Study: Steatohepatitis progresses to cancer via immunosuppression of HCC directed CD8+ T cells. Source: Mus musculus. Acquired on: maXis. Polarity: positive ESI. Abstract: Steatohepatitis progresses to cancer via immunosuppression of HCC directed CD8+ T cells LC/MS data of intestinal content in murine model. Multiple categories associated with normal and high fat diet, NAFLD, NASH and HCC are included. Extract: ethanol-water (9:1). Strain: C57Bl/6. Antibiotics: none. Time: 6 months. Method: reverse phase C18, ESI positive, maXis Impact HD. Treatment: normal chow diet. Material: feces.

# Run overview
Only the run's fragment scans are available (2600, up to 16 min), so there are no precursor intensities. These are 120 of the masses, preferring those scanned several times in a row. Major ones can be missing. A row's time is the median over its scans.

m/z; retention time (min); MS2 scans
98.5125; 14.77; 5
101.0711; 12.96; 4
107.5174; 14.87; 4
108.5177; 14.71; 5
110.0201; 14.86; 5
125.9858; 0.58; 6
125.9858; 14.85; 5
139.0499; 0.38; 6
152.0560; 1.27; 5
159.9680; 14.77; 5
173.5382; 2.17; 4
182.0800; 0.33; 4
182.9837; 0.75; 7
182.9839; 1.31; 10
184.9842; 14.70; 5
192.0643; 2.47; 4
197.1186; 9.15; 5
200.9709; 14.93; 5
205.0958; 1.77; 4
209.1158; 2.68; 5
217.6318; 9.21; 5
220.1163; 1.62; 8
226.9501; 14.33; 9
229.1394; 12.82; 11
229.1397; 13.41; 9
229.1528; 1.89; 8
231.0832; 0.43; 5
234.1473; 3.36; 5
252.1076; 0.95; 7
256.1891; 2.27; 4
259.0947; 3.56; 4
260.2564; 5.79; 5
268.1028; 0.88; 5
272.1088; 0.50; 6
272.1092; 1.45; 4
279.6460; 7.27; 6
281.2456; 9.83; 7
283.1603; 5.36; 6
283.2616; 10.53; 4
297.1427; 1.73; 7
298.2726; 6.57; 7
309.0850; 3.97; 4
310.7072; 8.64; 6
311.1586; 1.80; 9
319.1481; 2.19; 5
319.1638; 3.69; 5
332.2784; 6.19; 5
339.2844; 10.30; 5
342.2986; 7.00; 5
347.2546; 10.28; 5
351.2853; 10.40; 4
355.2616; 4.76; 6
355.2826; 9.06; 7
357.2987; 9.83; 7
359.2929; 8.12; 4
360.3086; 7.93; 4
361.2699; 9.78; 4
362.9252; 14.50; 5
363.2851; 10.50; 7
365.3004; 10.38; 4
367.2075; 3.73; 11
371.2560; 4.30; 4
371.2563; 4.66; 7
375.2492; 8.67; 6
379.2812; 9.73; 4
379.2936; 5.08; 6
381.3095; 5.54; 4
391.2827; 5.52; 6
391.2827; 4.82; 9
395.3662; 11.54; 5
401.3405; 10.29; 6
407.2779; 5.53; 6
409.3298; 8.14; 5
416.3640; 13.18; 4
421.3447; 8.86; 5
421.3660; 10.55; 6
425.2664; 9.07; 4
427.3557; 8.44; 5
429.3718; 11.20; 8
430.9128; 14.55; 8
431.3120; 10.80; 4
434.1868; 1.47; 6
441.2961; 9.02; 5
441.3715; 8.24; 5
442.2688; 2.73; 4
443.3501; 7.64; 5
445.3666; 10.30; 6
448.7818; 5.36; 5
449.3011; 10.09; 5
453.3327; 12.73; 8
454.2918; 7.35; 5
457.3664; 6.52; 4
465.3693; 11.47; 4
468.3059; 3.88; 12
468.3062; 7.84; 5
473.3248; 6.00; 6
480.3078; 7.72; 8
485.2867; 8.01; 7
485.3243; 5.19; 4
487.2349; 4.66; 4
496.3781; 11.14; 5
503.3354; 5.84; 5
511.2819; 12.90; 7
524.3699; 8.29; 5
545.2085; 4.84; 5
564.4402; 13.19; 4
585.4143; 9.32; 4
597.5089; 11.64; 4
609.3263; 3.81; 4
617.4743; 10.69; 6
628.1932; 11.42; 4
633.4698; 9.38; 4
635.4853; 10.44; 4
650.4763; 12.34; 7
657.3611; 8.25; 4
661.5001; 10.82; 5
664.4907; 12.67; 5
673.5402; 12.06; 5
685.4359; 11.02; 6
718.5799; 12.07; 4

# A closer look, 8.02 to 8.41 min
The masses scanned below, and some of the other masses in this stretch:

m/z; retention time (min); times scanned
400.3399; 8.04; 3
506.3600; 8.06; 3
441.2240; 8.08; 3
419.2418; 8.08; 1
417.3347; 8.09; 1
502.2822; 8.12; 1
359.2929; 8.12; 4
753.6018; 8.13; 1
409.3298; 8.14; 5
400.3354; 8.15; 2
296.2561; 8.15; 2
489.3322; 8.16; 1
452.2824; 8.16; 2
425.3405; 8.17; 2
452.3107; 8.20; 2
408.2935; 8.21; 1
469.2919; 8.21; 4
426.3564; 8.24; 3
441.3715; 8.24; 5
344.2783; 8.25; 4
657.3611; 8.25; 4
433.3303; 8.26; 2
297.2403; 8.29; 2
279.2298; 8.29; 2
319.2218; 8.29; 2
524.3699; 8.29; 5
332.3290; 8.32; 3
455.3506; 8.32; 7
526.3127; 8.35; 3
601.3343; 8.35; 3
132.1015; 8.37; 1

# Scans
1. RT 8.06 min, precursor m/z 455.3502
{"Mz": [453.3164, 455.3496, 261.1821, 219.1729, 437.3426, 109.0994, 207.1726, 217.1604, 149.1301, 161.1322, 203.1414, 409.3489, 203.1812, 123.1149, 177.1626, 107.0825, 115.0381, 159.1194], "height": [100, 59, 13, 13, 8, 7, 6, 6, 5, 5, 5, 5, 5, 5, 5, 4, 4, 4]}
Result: C30H47O3+; most likely C30H46O3 as [M+H]+. No structure assigned.

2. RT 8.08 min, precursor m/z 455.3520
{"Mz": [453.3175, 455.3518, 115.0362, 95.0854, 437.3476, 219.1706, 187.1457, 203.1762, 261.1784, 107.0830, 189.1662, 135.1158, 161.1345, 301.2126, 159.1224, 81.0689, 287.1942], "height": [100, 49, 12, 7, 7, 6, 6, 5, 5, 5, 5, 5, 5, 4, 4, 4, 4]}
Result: Tentative composition C30H47O3+. Much of the strong signal is not assigned to this ion.

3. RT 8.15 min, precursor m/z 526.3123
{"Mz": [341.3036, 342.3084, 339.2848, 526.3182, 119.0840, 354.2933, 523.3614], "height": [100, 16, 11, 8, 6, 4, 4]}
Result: Tentative composition C24H49NO9P+. Estimated probability 0.75. Likely class: Glycerophospholipids.
Peak formulas, by exact mass: 119.0840 = C9H11+; 341.3036 = C21H41O3+; 526.3182 = C24H49NO9P+ (precursor)

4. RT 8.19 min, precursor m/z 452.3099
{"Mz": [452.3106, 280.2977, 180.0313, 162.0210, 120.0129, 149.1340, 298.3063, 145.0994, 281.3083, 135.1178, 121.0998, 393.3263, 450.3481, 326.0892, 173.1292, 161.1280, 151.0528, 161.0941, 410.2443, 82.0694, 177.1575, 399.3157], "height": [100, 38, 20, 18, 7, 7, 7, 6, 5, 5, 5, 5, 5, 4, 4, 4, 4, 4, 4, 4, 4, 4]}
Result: A weak lead: LPE O-17:1, C22H46NO6P, [M+H]+. This scan alone may not settle the call. Estimated probability 0.68.
Peak formulas, by exact mass: 121.0998 = C9H13+; 135.1178 = C10H15+; 145.0994 = C11H13+; 151.0528 = C12H7+; 161.0941 = C11H13O+; 280.2977 = C19H38N+; 452.3106 = C22H47NO6P+ (precursor)

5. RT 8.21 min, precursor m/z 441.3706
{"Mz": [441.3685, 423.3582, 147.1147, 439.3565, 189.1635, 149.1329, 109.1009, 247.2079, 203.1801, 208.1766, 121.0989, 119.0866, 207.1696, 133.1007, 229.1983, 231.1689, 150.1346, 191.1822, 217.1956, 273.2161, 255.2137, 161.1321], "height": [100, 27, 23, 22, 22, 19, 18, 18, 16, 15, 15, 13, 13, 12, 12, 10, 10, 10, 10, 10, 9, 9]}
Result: The ion is C30H49O2+.

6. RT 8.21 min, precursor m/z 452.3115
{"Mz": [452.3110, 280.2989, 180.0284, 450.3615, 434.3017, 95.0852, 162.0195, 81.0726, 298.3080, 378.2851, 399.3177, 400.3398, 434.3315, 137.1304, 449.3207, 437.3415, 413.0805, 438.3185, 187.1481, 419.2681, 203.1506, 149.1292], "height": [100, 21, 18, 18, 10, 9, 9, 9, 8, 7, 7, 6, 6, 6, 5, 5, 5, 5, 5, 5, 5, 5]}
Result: Tentative composition C22H47NO6P+. This scan alone may not settle the call.

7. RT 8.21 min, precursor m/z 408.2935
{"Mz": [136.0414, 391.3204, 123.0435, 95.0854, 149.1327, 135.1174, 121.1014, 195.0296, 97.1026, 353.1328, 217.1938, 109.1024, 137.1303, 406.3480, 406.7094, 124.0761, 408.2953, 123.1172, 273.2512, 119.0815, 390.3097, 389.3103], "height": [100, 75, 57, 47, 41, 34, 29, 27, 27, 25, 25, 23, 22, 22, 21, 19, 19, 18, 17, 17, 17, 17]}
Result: The ion is C24H42NO2S+. This scan alone may not settle the call.

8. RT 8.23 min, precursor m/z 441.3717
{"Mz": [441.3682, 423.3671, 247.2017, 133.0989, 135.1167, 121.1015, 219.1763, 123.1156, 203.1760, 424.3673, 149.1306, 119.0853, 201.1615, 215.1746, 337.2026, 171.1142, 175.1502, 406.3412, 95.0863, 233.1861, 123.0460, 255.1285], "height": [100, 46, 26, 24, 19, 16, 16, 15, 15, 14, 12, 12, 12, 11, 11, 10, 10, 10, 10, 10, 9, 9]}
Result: The ion is C30H49O2+.

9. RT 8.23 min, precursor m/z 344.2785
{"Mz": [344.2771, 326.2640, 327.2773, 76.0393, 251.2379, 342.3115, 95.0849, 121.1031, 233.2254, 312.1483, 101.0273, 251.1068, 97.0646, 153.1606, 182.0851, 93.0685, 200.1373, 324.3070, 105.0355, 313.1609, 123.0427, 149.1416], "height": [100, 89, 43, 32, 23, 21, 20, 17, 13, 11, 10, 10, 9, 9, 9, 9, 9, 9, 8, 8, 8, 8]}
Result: The ion is C19H38NO4+.

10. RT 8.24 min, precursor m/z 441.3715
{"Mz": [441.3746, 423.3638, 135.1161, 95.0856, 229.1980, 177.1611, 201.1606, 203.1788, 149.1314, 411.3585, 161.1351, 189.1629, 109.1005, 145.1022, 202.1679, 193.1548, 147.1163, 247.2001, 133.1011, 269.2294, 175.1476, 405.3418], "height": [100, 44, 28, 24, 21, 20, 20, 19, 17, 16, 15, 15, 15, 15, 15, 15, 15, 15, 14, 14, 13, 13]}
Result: The ion is C30H49O2+.

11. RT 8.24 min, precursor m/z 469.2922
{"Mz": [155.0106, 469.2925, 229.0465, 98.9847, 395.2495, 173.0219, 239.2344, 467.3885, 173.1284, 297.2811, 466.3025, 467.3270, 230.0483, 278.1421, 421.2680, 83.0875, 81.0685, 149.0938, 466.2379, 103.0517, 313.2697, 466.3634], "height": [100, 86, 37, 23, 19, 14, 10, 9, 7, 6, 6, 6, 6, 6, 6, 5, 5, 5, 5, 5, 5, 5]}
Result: A weak lead: LPG O-16:1, C22H45O8P, [M+H]+. This scan alone may not settle the call. Estimated probability 0.52.
Peak formulas, by exact mass: 81.0685 = C6H9+; 98.9847 = H4O4P+; 155.0106 = C3H8O5P+; 229.0465 = C6H14O7P+; 239.2344 = C16H31O+; 313.2697 = C19H37O3+; 421.2680 = C21H42O6P+; 469.2925 = C22H46O8P+ (precursor)

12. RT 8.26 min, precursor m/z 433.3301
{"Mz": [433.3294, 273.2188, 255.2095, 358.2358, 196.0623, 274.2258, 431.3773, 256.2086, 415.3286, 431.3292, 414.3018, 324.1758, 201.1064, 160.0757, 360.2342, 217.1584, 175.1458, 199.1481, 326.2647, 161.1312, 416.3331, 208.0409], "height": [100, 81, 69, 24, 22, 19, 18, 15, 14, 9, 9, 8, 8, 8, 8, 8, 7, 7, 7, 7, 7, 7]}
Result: Tentative composition C27H45O4+. Estimated probability 0.83.
Chance of each structure for C27H44O4 [M+H]+: CC1COC(C2(O)OC3CC4C5CCC6CC(O)CCC6(C)C5CCC4(C)C3C2C)C1: 19%; Barbourgenin, CC1C2C(CC3C4CCC5CC(O)CCC5(C)C4CCC32C)OC12CCC(CO)CO2: 10%; CC1COC2(OC3CC4C5CCC6CC(O)CCC6(C)C5CCC4(C)C3C2C)C1CO: 10%; CC1COC2(OC3CC4C5CCC6CC(O)CCC6(C)C5CCC4(C)C3C2C)C(O)C1: 5%; something else: 56%
Peak formulas, by exact mass: 161.1312 = C12H17+; 199.1481 = C15H19+; 217.1584 = C15H21O+; 255.2095 = C19H27+; 273.2188 = C19H29O+; 433.3294 = C27H45O4+ (precursor)

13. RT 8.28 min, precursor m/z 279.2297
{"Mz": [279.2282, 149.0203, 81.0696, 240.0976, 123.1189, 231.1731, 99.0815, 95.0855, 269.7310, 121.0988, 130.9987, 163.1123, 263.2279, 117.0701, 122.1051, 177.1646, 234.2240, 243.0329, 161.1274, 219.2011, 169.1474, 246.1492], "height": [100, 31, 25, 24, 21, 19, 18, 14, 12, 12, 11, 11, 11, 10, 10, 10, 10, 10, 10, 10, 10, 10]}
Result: The ion is C18H31O2+. This scan alone may not settle the call.

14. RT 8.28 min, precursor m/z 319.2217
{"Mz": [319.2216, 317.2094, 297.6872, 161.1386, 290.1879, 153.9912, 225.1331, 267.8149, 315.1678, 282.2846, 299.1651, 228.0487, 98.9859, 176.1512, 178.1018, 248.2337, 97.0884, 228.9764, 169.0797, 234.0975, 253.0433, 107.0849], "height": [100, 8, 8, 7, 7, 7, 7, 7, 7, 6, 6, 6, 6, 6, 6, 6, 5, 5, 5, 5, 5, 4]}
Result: Tentative composition C18H32NaO3+. Another ion of the same compound would help confirm this.

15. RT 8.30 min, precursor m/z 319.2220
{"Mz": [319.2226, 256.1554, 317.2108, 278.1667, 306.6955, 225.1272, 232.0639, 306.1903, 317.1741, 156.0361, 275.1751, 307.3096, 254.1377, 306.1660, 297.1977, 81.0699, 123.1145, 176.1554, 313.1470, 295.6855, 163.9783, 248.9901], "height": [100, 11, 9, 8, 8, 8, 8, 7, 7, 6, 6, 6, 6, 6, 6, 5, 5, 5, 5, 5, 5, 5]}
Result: The ion is C18H32NaO3+. Another ion of the same compound would help confirm this.

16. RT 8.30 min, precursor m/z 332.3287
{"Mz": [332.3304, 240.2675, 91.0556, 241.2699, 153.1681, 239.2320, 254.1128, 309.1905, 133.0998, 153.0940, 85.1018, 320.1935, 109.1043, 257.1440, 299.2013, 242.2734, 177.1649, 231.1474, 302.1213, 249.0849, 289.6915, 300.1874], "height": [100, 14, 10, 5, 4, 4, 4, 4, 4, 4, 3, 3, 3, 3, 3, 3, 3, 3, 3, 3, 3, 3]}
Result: Tentatively Benzyl-dimethyl-tetradecylammonium, CCCCCCCCCCCCCC[N+](C)(C)Cc1ccccc1 or a related isomer (C23H42N, [M]+).

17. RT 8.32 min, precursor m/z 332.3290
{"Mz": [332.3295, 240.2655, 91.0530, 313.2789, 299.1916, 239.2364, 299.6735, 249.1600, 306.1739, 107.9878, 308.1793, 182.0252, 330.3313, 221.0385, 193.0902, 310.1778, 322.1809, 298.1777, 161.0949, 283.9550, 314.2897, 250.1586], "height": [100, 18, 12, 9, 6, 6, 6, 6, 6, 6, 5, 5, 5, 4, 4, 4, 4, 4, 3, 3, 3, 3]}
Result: Tentative composition C23H42N+.

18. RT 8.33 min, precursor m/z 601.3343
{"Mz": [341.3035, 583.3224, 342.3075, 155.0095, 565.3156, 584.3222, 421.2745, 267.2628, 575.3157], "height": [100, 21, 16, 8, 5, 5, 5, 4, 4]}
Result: Likely the lipid LPI 18:0 (C27H53O12P, [M+H]+). Estimated probability 0.76.
Peak formulas, by exact mass: 155.0095 = C3H8O5P+; 341.3035 = C21H41O3+; 421.2745 = C21H41O8+; 565.3156 = C27H50O10P+; 575.3157 = C25H52O12P+; 583.3224 = C27H52O11P+

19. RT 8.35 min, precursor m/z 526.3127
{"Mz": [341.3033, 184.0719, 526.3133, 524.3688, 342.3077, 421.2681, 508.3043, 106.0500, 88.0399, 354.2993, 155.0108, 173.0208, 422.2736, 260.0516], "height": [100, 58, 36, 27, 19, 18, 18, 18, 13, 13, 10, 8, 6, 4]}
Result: A weak lead: LPS 18:0, C24H48NO9P, [M+H]+. Estimated probability 0.56.
Peak formulas, by exact mass: 88.0399 = C3H6NO2+; 106.0500 = C3H8NO3+; 173.0208 = C3H10O6P+; 184.0719 = C5H15NO4P+; 260.0516 = C6H15NO8P+; 341.3033 = C21H41O3+; 354.2993 = C21H40NO3+; 421.2681 = C21H42O6P+; 508.3043 = C24H47NO8P+; 526.3133 = C24H49NO9P+ (precursor)

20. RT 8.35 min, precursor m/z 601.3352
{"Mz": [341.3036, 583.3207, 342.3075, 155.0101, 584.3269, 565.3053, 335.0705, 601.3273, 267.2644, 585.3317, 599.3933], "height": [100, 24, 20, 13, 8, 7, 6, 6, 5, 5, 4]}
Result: Likely the lipid LPI 18:0 (C27H53O12P, [M+H]+). Estimated probability 0.76.
Peak formulas, by exact mass: 155.0101 = C3H8O5P+; 335.0705 = C9H20O11P+; 341.3036 = C21H41O3+; 583.3207 = C27H52O11P+; 601.3273 = C27H54O12P+ (precursor)

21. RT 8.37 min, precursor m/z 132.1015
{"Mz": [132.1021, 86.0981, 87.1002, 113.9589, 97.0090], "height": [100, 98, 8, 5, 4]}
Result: The ion is C6H14NO2+. This scan alone may not settle the call.

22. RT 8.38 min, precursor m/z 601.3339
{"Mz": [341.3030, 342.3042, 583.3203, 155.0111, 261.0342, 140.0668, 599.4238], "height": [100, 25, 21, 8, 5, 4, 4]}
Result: Likely the lipid LPI 18:0 (C27H53O12P, [M+H]+). Estimated probability 0.75.
Peak formulas, by exact mass: 341.3030 = C21H41O3+; 583.3203 = C27H52O11P+

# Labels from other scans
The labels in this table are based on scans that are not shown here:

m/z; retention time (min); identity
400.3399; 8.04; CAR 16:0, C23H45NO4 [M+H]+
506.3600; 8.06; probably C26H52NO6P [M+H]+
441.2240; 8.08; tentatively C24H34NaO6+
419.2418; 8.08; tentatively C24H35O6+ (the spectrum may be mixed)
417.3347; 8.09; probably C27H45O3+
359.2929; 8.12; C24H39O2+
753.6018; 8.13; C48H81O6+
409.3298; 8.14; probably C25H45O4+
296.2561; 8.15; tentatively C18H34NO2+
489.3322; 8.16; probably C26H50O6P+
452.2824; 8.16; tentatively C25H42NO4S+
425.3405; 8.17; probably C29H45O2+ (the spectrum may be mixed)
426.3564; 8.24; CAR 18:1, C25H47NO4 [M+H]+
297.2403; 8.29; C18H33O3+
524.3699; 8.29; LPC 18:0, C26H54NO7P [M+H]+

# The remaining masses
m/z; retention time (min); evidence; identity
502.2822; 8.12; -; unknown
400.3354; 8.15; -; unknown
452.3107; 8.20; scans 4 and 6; tentatively LPE O-17:1, C22H46NO6P [M+H]+
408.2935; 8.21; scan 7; probably C24H42NO2S+
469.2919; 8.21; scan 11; tentatively LPG O-16:1, C22H45O8P [M+H]+
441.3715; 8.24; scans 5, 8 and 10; probably C30H49O2+
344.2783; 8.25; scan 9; probably C19H38NO4+
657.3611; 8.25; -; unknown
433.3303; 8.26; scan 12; tentatively C27H45O4+
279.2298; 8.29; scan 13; probably C18H31O2+
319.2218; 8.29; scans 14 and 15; tentatively C18H32NaO3+
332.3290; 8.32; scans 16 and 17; tentatively Benzyl-dimethyl-tetradecylammonium or an isomer, C23H42N [M]+, usually a lab contaminant
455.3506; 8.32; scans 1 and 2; probably C30H46O3 [M+H]+
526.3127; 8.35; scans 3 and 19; tentatively LPS 18:0, C24H48NO9P [M+H]+
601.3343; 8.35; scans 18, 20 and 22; likely LPI 18:0, C27H53O12P [M+H]+
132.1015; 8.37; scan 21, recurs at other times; probably C6H14NO2+ (perhaps background, or a peak's tail)